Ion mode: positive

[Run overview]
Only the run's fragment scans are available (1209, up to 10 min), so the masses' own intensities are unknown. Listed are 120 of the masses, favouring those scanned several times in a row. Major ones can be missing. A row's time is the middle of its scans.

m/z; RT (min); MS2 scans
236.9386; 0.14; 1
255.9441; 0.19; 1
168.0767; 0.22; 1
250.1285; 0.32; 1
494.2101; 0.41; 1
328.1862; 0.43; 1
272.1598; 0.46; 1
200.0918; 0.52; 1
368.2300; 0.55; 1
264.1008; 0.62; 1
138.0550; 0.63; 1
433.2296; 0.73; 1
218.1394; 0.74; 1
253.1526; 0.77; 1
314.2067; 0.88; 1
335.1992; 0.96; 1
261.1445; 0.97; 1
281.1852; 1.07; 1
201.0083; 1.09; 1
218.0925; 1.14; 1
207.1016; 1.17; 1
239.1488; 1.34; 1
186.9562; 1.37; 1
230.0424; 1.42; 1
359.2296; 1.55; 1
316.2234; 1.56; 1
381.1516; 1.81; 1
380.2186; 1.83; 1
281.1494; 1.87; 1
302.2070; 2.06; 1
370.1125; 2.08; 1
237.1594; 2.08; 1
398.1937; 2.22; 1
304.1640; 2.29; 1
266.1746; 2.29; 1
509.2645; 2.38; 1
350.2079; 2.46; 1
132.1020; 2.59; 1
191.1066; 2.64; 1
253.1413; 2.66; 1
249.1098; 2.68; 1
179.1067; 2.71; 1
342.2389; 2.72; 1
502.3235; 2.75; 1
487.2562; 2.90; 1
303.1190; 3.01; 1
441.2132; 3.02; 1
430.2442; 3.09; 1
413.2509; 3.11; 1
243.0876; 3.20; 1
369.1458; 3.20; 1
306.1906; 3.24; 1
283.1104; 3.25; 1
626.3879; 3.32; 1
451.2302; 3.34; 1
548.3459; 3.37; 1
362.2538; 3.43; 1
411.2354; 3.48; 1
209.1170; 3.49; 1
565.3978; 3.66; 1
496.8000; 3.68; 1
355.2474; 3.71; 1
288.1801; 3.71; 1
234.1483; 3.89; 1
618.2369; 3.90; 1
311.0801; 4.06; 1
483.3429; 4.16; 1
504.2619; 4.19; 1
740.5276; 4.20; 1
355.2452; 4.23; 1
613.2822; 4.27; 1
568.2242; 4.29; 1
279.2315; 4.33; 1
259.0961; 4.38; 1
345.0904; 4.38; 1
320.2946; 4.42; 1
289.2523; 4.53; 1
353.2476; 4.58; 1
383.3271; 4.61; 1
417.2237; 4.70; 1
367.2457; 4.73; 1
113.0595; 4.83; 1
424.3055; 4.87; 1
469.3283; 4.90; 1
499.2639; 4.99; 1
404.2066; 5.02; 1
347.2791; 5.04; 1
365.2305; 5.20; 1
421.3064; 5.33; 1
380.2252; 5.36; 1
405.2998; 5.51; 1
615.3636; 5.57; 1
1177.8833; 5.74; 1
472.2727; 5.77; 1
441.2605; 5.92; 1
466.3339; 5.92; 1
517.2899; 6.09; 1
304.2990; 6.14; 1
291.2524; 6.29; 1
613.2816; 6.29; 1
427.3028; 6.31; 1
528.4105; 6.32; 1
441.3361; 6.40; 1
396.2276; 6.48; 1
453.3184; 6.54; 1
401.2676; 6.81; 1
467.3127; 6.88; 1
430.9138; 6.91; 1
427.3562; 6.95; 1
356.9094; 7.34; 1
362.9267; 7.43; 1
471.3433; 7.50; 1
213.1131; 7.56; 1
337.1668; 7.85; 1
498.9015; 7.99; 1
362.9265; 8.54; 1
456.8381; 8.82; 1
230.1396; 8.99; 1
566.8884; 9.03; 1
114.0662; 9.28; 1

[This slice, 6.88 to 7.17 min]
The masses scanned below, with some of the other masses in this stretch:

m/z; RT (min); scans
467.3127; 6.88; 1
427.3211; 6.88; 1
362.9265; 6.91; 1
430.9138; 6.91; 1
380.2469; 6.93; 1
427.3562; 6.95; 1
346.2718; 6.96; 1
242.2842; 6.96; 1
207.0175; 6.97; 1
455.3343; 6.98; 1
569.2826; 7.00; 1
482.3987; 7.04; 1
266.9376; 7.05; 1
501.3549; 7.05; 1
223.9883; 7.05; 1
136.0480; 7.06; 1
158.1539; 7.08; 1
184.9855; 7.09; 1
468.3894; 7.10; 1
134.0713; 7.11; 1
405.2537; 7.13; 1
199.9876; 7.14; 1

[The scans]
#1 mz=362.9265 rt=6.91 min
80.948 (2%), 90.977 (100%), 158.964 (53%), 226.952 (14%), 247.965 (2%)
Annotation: Reads as salt cluster ion. Confidence 0.94.

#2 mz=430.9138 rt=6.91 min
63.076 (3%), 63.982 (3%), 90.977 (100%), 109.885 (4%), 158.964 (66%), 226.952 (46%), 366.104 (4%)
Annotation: Reads as salt cluster ion. Confidence 0.84.

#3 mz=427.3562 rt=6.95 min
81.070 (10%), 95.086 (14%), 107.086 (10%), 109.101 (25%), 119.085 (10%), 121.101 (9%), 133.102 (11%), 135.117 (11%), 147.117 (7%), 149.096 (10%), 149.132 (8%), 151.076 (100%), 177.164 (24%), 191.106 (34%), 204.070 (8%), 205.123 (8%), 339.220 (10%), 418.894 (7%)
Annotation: Composition C29H47O2+; not identified further. A better scan would help confirm this. Confidence 0.93.
Fragment ions:
  205.123: C13H17O2+
  191.106: C12H15O2+
  177.164: C13H21+
  151.076: C9H11O2+
  149.132: C11H17+
  149.096: C10H13O+
  147.117: C11H15+
  135.117: C10H15+
  133.102: C10H13+
  121.101: C9H13+
  119.085: C9H11+
  109.101: C8H13+
  107.086: C8H11+
  95.086: C7H11+
  81.070: C6H9+
Possible structures for C29H46O2 [M+H]+ (probability):
  Cholesta-3,5-dien-3-ol acetate, CC(=O)OC1=CC2=CCC3C(CCC4(C)C(C(C)CCCC(C)C)CCC34)C2(C)CC1: 0.26
  CC1(C)CCC2C(=O)CC3(C)C(=CCC4C5(C)CCC(O)C(C)(C)C5CCC43C)C2C1: 0.03
  not listed: 0.71

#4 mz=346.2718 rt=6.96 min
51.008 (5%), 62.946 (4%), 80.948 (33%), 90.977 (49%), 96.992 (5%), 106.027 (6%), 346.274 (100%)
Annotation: Composition C20H37NNaO2+; not identified further. This ion alone may not settle the call.

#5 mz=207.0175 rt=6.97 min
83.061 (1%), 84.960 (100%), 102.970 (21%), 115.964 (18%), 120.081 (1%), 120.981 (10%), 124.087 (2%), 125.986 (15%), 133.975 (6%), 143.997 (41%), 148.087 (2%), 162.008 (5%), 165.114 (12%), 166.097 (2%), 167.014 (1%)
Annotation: Reads as inorganic or metal-containing ion. Confidence 0.80.

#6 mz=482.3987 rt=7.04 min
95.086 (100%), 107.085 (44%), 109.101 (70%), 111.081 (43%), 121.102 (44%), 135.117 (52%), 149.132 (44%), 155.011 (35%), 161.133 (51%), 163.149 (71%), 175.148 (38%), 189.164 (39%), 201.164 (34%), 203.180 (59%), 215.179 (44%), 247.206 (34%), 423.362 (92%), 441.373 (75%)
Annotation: Best ion formula, uncertain: C32H52NO2+. This ion alone may not settle the call. Confidence 0.83.
Fragment ions:
  441.373: C30H49O2+
  423.362: C30H47O+
  247.206: C17H27O+
  215.179: C16H23+
  203.180: C15H23+
  201.164: C15H21+
  189.164: C14H21+
  175.148: C13H19+
  163.149: C12H19+
  161.133: C12H17+
  149.132: C11H17+
  135.117: C10H15+
  121.102: C9H13+
  111.081: C7H11O+
  109.101: C8H13+
  107.085: C8H11+
  95.086: C7H11+

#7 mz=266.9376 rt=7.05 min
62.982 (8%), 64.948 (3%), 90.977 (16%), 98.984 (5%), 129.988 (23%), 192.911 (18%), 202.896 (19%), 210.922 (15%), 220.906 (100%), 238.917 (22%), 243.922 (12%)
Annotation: Reads as inorganic or metal-containing ion. Confidence 0.80.

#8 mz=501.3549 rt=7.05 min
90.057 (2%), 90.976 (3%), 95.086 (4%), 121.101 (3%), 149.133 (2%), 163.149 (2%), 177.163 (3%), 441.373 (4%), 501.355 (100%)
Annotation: Ion C29H50NaO5+, likely [M+Na]+ of C29H50O5; structure open. Confidence 0.92. Class: Prenol lipids. This ion alone may not settle the call.
Fragment ions:
  501.355: precursor
  177.163: C13H21+
  163.149: C12H19+
  149.133: C11H17+
  121.101: C9H13+
  95.086: C7H11+

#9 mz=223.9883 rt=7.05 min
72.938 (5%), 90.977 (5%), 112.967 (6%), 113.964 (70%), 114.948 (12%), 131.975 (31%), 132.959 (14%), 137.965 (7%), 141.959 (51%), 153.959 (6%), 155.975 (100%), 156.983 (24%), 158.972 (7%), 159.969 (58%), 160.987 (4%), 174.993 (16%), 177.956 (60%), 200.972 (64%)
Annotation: Reads as inorganic or metal-containing ion. Confidence 0.80.

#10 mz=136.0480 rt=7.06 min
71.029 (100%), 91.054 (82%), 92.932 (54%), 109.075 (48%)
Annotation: Best ion formula, uncertain: C4H7N3NaO+. This ion alone may not settle the call.

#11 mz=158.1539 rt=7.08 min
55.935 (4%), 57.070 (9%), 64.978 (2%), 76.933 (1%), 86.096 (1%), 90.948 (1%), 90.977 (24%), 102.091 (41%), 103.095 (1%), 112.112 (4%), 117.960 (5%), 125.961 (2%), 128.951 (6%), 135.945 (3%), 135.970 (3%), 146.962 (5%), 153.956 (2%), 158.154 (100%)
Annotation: Ion C9H20NO+, likely [M+H]+ of C9H19NO; structure open. Confidence 0.86.
Fragment ions:
  158.154: precursor
  112.112: C7H14N+
  102.091: C5H12NO+
  57.070: C4H9+
Possible structures for C9H19NO [M+H]+ (probability):
  3-methyl-N-(2-methylpropyl)butanamide, CC(C)CNC(=O)CC(C)C: 0.06
  N-(2-methylpropyl)pentanamide, CCCCC(=O)NCC(C)C: 0.06
  N,N-dibutylformamide, CCCCN(C=O)CCCC: 0.05
  not listed: 0.83

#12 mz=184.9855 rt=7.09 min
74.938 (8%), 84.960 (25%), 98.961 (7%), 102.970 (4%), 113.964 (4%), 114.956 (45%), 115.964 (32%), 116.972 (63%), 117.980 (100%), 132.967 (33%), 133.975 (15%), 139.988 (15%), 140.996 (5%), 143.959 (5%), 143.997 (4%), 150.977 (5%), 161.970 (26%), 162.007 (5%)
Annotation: Reads as inorganic or metal-containing ion. Confidence 0.80.

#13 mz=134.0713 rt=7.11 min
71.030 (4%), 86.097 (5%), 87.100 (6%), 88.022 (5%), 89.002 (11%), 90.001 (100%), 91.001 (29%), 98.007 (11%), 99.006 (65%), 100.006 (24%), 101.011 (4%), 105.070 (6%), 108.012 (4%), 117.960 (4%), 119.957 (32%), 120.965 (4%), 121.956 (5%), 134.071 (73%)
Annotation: Composition C7H8N3+; not identified further. A better scan would help confirm this. Some main peaks are unassigned, so the spectrum may be mixed.

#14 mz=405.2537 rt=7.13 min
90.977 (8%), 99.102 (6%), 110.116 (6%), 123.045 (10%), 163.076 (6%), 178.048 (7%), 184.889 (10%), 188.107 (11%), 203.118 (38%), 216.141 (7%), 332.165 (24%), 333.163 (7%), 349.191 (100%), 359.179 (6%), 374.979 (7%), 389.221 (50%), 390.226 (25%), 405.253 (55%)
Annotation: Losses from the precursor: C4H8 to 349.191. Small ions: 123.045 C7H7O2+.

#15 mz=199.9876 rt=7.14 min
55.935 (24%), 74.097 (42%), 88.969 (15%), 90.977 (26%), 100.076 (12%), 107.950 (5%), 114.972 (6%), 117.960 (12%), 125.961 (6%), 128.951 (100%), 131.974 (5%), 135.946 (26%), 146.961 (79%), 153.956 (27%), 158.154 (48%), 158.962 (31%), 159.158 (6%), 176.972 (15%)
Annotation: Reads as inorganic or metal-containing ion. Confidence 0.80.

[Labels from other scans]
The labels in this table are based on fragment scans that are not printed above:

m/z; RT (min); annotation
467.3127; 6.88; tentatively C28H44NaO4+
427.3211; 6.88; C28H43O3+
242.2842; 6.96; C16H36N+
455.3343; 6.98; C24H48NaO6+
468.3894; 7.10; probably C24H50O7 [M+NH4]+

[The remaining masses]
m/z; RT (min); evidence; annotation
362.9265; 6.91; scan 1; probably a salt cluster ion
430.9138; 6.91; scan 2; probably a salt cluster ion
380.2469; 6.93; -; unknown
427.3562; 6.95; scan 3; probably C29H47O2+
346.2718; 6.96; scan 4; probably C20H37NNaO2+
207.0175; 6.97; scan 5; probably an inorganic or metal-containing ion
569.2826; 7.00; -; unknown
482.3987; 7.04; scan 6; tentatively C32H52NO2+
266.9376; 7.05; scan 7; probably an inorganic or metal-containing ion
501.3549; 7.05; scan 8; probably C29H50O5 [M+Na]+
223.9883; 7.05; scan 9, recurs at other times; probably an inorganic or metal-containing ion (perhaps background, or a peak's tail)
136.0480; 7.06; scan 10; tentatively C4H7N3NaO+
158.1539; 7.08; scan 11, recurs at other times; probably C9H19NO [M+H]+ (perhaps background, or a peak's tail)
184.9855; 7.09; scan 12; probably an inorganic or metal-containing ion
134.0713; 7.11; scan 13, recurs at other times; probably C7H8N3+ (the spectrum may be mixed) (perhaps background, or a peak's tail)
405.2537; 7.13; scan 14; unknown
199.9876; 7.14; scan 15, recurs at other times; probably an inorganic or metal-containing ion (perhaps background, or a peak's tail)